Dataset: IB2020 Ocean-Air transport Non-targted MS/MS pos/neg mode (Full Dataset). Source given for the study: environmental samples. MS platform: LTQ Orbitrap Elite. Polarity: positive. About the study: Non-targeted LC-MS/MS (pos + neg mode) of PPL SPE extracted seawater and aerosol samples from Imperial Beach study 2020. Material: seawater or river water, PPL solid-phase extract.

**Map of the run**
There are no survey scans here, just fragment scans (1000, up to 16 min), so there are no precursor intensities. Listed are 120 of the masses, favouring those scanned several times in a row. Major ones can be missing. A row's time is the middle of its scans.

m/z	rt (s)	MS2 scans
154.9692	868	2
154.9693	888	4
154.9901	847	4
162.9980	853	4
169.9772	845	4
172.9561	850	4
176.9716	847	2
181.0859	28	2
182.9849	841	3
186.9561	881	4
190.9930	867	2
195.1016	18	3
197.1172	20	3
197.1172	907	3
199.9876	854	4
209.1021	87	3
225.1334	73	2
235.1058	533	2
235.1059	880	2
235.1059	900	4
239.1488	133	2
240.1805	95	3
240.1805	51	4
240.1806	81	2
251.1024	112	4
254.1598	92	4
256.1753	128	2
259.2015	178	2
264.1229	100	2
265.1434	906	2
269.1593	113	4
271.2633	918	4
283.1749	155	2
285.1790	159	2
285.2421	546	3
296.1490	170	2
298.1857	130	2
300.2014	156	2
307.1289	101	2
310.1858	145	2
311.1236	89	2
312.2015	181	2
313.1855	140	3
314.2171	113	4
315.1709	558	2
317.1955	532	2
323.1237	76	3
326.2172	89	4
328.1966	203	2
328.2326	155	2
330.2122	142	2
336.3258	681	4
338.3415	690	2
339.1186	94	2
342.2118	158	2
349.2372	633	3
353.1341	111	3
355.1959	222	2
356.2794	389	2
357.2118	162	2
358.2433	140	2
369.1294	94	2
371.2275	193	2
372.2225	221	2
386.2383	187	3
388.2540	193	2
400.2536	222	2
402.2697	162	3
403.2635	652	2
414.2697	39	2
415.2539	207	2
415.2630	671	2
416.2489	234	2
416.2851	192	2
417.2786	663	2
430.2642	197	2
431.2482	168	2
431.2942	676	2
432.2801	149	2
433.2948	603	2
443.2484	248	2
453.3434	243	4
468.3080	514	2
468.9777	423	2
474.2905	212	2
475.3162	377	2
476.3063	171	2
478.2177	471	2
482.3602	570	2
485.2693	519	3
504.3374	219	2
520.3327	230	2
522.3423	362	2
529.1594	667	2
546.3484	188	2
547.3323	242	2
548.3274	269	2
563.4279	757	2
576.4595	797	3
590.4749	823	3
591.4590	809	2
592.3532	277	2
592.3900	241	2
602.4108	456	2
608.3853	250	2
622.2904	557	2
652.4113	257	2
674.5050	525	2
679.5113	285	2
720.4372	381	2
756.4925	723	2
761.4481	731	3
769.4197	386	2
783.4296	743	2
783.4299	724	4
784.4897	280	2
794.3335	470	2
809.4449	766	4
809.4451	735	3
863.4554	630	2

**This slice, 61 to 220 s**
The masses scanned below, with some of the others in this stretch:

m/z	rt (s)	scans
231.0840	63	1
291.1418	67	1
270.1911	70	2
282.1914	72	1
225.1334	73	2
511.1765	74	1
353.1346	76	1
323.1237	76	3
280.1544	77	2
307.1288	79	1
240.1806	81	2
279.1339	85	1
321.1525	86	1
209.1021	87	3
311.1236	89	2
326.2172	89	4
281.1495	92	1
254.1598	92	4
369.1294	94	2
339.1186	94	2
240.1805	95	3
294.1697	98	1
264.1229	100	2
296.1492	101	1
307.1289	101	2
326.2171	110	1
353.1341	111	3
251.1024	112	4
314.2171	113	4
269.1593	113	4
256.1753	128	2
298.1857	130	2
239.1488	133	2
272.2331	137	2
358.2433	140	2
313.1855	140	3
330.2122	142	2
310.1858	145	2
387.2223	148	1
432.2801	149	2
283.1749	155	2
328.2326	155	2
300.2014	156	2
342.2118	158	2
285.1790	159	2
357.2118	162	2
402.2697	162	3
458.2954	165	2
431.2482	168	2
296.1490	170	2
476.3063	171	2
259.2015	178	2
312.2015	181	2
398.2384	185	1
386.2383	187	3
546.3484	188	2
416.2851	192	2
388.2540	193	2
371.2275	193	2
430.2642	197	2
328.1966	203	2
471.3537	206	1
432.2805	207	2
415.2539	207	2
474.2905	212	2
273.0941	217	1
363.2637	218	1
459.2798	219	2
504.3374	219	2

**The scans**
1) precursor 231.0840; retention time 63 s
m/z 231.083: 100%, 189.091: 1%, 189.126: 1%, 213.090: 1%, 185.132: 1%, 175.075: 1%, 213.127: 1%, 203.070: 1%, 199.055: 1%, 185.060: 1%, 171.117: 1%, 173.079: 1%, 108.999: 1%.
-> Best ion formula, uncertain: C8H16NaO6+. Another ion of the same compound would help confirm this.

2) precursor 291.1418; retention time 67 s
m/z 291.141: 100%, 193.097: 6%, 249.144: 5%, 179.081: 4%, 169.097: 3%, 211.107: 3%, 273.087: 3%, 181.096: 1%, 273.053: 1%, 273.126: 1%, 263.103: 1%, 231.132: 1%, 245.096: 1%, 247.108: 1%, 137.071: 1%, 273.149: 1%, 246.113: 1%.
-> Best ion formula, uncertain: C11H24NaO7+. Another ion of the same compound would help confirm this.

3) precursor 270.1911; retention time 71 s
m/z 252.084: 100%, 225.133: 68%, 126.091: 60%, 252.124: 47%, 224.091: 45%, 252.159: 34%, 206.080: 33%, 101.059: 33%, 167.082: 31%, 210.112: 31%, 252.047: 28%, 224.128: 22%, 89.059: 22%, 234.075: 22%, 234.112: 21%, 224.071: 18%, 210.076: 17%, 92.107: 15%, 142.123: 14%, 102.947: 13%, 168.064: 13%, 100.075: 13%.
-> Neutral losses: C2H7N to 225.133. No formula scored well. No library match.

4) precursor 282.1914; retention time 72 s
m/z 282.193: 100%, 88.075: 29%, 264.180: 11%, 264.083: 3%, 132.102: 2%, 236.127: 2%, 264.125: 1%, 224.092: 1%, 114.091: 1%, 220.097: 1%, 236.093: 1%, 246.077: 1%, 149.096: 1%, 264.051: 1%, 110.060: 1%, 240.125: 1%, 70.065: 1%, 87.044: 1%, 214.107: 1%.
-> Neutral losses: H2O to 264.180. Ranked ion formulas (unconfirmed): C12H28NO6+, score 0.89. The first would be C12H27NO6 as [M+H]+. If C12H28NO6+: fragment formulas: 264.180 C12H26NO5+, 132.102 C6H14NO2+, 88.075 C4H10NO+. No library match.

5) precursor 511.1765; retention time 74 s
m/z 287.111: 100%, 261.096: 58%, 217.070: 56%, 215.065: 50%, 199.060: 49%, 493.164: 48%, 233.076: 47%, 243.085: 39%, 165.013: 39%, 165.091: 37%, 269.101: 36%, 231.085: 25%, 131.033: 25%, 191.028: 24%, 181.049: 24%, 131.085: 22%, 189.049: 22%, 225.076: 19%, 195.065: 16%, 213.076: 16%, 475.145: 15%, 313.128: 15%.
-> Neutral losses: H2O to 493.164. By mass alone: 165.091 C10H13O2+, 131.085 C10H11+, 131.033 C5H7O4+. No formula scored well. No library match.

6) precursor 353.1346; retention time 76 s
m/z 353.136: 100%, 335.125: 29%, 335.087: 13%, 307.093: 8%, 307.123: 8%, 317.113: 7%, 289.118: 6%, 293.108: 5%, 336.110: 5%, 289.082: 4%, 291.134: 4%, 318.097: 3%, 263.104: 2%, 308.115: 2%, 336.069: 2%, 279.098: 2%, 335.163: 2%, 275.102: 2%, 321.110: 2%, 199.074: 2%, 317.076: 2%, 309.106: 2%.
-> Neutral losses: 2 H2O to 317.113, CH2O2 + H2O to 289.118. No formula scored well. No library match.

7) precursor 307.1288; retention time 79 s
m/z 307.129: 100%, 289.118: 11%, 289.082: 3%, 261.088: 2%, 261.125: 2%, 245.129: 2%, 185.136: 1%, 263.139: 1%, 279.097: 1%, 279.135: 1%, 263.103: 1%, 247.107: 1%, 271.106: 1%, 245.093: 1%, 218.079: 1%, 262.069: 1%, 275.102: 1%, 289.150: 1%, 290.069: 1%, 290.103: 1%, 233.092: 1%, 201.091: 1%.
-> Composition C15H19N2O5+; not identified further.

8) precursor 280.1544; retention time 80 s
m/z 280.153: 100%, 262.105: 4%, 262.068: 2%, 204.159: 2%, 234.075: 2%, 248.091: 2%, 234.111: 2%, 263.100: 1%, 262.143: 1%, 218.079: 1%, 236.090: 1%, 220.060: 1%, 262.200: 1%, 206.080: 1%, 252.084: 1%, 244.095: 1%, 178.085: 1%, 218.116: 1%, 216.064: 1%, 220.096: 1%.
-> Composition C15H22NO4+; not identified further. Another ion of the same compound would help confirm this.

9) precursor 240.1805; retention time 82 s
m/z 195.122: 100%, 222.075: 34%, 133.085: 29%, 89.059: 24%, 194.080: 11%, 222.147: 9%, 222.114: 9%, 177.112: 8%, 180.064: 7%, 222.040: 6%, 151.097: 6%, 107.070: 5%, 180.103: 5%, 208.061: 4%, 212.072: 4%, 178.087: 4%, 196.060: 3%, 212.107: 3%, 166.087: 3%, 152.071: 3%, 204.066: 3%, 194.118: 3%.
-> Tentatively 3,6,9,12-Tetraoxatetradecan-1-ol, CCOCCOCCOCCOCCO (C10H22O5, [M+NH4]+). (p = 0.61).
Chance of each structure for C10H22O5 [M+NH4]+: 3,6,9,12-Tetraoxatetradecan-1-ol, CCOCCOCCOCCOCCO (0.61); something else (0.39)
Assigned peaks: m/z 89.059 C4H9O2+; m/z 107.070 C4H11O3+; m/z 177.112 C8H17O4+; m/z 195.122 C8H19O5+

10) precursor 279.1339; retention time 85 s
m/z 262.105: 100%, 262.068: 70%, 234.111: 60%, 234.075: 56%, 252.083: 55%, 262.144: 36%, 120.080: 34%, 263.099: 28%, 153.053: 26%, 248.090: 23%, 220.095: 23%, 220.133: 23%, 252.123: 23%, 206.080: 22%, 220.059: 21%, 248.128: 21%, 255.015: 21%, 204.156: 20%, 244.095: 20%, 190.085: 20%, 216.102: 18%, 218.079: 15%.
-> Neutral losses: HCN to 252.123, CH5N to 248.090, CH3NO to 234.111, C2H7N to 234.075. By mass alone: 120.080 C8H10N+. No formula scored well. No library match.

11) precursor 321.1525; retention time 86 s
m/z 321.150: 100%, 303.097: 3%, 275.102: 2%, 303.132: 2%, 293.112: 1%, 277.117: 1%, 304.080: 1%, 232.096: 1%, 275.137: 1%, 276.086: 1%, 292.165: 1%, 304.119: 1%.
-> Best ion formula, uncertain: C12H26NaO8+. Another ion of the same compound would help confirm this.

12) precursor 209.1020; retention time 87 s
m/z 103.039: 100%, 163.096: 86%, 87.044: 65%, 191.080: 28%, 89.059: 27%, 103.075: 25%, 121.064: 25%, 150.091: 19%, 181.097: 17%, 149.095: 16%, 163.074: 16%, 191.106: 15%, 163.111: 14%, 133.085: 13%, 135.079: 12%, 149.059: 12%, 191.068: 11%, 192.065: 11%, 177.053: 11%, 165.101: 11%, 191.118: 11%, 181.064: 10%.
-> Neutral losses: CH2O2 to 163.096. Ranked ion formulas (unconfirmed): C8H17O6+, score 0.91. The first would be C8H16O6 as [M+H]+. If C8H17O6+: peaks explained: 163.096 C7H15O4+, 133.085 C6H13O3+, 103.075 C5H11O2+, 103.039 C4H7O3+, 89.059 C4H9O2+, 87.044 C4H7O2+. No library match.

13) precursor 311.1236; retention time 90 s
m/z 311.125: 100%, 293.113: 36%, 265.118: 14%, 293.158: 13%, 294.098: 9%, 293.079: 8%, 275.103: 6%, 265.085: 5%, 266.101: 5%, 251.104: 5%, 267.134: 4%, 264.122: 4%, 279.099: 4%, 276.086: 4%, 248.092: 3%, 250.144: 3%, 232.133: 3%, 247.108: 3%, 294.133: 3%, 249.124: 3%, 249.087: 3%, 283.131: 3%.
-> Neutral losses: CO2 to 267.134, CH3NO to 266.101, CH2O2 to 265.118. No formula scored well. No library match.

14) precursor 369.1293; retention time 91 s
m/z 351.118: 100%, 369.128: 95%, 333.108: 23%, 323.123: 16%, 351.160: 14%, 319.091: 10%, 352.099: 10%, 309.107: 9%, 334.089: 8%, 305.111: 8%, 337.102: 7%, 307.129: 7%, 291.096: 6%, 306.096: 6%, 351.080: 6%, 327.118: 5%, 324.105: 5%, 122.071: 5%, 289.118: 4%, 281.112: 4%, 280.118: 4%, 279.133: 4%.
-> C16H21N2O8+; most likely C16H20N2O8 as [M+H]+. No structure assigned. A better scan would help confirm this. (p = 0.78).
Assigned peaks: m/z 279.133 C14H19N2O4+; m/z 280.118 C14H18NO5+; m/z 281.112 C13H17N2O5+; m/z 289.118 C15H17N2O4+; m/z 291.096 C14H15N2O5+; m/z 305.111 C15H17N2O5+; m/z 306.096 C15H16NO6+; m/z 307.129 C15H19N2O5+; m/z 309.107 C14H17N2O6+; m/z 319.091 C15H15N2O6+; m/z 323.123 C15H19N2O6+; m/z 324.105 C15H18NO7+; m/z 327.118 C14H19N2O7+; m/z 337.102 C15H17N2O7+; m/z 351.118 C16H19N2O7+; m/z 369.128 C16H21N2O8+ precursor

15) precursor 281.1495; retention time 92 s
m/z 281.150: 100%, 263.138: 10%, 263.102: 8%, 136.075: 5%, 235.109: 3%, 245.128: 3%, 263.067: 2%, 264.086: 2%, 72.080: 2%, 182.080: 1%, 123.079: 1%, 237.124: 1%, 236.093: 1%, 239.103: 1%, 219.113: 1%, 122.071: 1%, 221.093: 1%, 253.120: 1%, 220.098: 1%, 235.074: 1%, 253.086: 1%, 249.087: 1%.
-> Neutral losses: H2O to 263.138, 2 H2O to 245.128. By mass alone: 136.075 C8H10NO+, 123.079 C8H11O+, 122.071 C6H8N3+, 72.080 C4H10N+. No formula scored well. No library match.

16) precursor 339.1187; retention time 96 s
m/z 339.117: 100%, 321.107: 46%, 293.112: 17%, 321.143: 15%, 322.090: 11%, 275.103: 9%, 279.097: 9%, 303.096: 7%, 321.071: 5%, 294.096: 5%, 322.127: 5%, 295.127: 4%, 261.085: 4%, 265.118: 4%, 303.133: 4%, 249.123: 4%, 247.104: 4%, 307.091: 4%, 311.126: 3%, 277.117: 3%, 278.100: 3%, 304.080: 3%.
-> C15H19N2O7+; most likely C15H18N2O7 as [M+H]+. No structure assigned. A better scan would help confirm this. (p = 0.81).
Assigned peaks: m/z 261.085 C13H13N2O4+; m/z 277.117 C14H17N2O4+; m/z 278.100 C14H16NO5+; m/z 279.097 C13H15N2O5+; m/z 293.112 C14H17N2O5+; m/z 294.096 C14H16NO6+; m/z 295.127 C14H19N2O5+; m/z 303.096 C15H15N2O5+; m/z 304.080 C15H14NO6+; m/z 307.091 C14H15N2O6+; m/z 321.107 C15H17N2O6+; m/z 322.090 C15H16NO7+; m/z 339.117 C15H19N2O7+ precursor

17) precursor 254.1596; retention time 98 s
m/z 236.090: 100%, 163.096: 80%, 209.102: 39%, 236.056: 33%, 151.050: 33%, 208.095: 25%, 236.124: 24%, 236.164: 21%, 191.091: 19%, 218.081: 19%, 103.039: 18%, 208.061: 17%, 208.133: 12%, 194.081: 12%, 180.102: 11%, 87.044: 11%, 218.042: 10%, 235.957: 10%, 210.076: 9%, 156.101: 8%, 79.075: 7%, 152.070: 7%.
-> Composition C10H24NO6+; not identified further. A better scan would help confirm this.

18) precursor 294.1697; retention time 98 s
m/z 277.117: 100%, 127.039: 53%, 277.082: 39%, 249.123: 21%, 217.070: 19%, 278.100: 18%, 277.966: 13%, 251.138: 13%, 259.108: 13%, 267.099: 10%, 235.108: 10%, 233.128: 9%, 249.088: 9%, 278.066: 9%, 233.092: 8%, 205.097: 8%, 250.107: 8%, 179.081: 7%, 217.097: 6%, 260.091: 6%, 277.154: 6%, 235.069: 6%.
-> Reads as metal adduct ion. A better scan would help confirm this. (p = 0.69)

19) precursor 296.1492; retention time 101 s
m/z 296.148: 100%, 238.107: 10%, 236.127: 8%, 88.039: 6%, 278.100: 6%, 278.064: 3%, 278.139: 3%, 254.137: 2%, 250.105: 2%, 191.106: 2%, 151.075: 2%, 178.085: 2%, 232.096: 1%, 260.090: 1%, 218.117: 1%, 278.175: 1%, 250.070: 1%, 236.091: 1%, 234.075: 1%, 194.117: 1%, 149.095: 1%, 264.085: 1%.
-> Best ion formula, uncertain: C15H22NO5+. (p = 0.82).
Assigned peaks: m/z 88.039 C3H6NO2+; m/z 149.095 C10H13O+; m/z 151.075 C9H11O2+; m/z 178.085 C10H12NO2+; m/z 191.106 C12H15O2+; m/z 194.117 C11H16NO2+; m/z 218.117 C13H16NO2+; m/z 232.096 C13H14NO3+; m/z 234.075 C12H12NO4+; m/z 236.091 C12H14NO4+; m/z 236.127 C13H18NO3+; m/z 238.107 C12H16NO4+; m/z 254.137 C13H20NO4+; m/z 296.148 C15H22NO5+ precursor

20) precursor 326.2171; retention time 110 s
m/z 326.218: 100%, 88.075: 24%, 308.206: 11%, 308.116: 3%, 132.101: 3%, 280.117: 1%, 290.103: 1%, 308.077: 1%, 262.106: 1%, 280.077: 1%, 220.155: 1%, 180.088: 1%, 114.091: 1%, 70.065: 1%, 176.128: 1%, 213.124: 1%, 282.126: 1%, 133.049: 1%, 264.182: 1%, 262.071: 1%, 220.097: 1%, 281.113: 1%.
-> Neutral losses: H2O to 308.206. Ranked ion formulas (unconfirmed): C14H32NO7+, score 0.94. The first would be C14H31NO7 as [M+H]+. If C14H32NO7+: assigned ions: 308.206 C14H30NO6+, 132.101 C6H14NO2+, 88.075 C4H10NO+. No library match.

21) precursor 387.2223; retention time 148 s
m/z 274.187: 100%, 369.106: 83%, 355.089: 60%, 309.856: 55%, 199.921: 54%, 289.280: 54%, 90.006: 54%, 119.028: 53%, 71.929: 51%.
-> Composition C16H35O10+; not identified further. A better scan would help confirm this.

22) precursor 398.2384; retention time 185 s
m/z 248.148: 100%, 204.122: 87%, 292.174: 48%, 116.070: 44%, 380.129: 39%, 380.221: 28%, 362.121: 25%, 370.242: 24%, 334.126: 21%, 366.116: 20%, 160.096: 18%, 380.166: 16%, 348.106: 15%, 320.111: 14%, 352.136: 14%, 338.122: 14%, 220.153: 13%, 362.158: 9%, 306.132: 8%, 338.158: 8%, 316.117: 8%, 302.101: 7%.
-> C17H36NO9+; most likely C17H35NO9 as [M+H]+. No structure assigned. (p = 0.78).
Chance of each structure for C17H35NO9 [M+H]+: O=CN(CCOCCOCCOCCO)CCOCCOCCOCCO (in silico) (0.10); something else (0.90)
Assigned peaks: m/z 116.070 C5H10NO2+; m/z 160.096 C7H14NO3+; m/z 204.122 C9H18NO4+; m/z 220.153 C10H22NO4+; m/z 248.148 C11H22NO5+; m/z 292.174 C13H26NO6+; m/z 370.242 C16H36NO8+

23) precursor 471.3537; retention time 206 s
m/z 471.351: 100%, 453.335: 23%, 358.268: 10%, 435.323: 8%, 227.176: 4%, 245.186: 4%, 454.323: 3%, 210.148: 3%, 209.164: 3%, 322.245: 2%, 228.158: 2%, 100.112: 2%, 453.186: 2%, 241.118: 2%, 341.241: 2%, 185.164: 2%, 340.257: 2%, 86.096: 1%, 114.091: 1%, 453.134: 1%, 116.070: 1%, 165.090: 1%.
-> Composition C24H47N4O5+; not identified further. A better scan would help confirm this.

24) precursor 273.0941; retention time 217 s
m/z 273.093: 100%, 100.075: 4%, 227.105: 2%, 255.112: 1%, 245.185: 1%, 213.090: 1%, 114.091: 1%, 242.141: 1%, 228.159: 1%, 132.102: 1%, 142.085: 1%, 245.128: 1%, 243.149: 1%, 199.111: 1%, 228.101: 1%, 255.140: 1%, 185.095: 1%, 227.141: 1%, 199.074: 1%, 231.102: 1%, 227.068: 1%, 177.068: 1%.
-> Best ion formula, uncertain: C10H18NaO7+. Another ion of the same compound would help confirm this.

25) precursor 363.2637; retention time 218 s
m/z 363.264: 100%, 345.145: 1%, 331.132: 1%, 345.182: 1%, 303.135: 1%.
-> Best ion formula, uncertain: C21H35N2O3+.

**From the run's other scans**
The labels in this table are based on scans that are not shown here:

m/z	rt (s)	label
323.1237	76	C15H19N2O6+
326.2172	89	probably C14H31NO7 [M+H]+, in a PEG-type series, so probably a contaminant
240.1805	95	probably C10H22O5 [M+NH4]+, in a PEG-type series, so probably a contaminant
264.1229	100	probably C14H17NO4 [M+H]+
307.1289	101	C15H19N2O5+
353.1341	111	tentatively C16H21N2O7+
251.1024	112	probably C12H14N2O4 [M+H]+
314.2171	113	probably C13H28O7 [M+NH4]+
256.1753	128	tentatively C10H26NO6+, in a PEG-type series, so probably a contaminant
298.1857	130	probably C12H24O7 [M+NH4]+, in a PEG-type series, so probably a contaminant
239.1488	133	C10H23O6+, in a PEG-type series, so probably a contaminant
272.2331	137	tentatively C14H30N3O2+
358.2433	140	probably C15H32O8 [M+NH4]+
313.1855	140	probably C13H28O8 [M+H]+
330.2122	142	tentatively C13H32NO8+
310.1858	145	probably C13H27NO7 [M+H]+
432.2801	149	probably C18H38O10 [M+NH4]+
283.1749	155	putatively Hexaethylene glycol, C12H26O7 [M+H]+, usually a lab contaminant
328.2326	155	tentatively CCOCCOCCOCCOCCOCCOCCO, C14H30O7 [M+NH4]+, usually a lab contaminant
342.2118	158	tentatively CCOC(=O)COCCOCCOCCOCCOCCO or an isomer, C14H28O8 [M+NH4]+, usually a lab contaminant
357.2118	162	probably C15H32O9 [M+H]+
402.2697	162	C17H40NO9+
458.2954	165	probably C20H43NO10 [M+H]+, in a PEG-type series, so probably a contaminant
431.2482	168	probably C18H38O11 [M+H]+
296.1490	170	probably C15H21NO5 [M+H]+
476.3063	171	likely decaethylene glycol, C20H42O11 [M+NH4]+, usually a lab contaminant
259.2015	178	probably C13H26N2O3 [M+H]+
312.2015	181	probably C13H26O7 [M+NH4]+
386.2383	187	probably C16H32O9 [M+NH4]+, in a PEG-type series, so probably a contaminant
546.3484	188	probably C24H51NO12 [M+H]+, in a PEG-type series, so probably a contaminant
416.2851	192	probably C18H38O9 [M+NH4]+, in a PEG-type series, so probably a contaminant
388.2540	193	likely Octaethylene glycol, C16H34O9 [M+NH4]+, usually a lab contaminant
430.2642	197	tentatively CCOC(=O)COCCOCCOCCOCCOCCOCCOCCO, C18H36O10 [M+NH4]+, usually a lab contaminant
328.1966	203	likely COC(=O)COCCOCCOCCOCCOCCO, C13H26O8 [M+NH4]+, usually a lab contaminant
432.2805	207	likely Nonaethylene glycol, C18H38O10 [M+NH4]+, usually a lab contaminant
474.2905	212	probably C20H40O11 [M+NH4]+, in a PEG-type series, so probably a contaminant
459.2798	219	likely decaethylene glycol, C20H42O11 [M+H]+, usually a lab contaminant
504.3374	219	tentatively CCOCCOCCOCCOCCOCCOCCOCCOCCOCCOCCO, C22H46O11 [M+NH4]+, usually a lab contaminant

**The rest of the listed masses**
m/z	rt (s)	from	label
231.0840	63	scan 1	tentatively C8H16NaO6+
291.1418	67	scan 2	tentatively C11H24NaO7+
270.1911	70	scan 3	no label
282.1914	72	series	probably an ethoxylated polymer, one of a series 44.026 Da apart in neutral mass
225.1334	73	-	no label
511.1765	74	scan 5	no label
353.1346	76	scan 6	no label
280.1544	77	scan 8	probably C15H22NO4+
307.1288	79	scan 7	probably C15H19N2O5+
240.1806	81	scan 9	tentatively 3,6,9,12-Tetraoxatetradecan-1-ol, C10H22O5 [M+NH4]+, usually a lab contaminant
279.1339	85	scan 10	no label
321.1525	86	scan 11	tentatively C12H26NaO8+
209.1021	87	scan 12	no label
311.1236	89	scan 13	no label
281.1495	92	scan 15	no label
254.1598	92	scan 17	probably C10H24NO6+
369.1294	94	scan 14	probably C16H20N2O8 [M+H]+
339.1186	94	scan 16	probably C15H18N2O7 [M+H]+
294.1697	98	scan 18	probably a metal adduct ion
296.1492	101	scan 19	tentatively C15H22NO5+
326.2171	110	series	probably an ethoxylated polymer, one of a series 44.026 Da apart in neutral mass
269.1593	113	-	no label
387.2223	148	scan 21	probably C16H35O10+
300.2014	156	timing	probably [M+NH4]+ of the molecule that gives 283.1749 (putatively Hexaethylene glycol), usually a lab contaminant
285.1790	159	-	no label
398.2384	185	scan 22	probably C17H35NO9 [M+H]+
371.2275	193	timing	probably [M+H]+ of the molecule that gives 388.2540 (likely Octaethylene glycol), usually a lab contaminant
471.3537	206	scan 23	probably C24H47N4O5+
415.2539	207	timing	probably [M+H]+ of the molecule that gives 432.2805 (likely Nonaethylene glycol), usually a lab contaminant
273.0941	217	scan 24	tentatively C10H18NaO7+
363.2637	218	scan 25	tentatively C21H35N2O3+

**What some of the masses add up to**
- At 155 s, 2 masses probably come from one molecule, putatively Hexaethylene glycol (C12H26O7), usually a lab contaminant: 283.1749 [M+H]+ and 300.2014 [M+NH4]+.
- At 193 s, 2 masses probably come from one molecule, likely Octaethylene glycol (C16H34O9), usually a lab contaminant: 388.2540 [M+NH4]+ and 371.2275 [M+H]+.
- At 207 s, 2 masses probably come from one molecule, likely Nonaethylene glycol (C18H38O10), usually a lab contaminant: 432.2805 [M+NH4]+ and 415.2539 [M+H]+.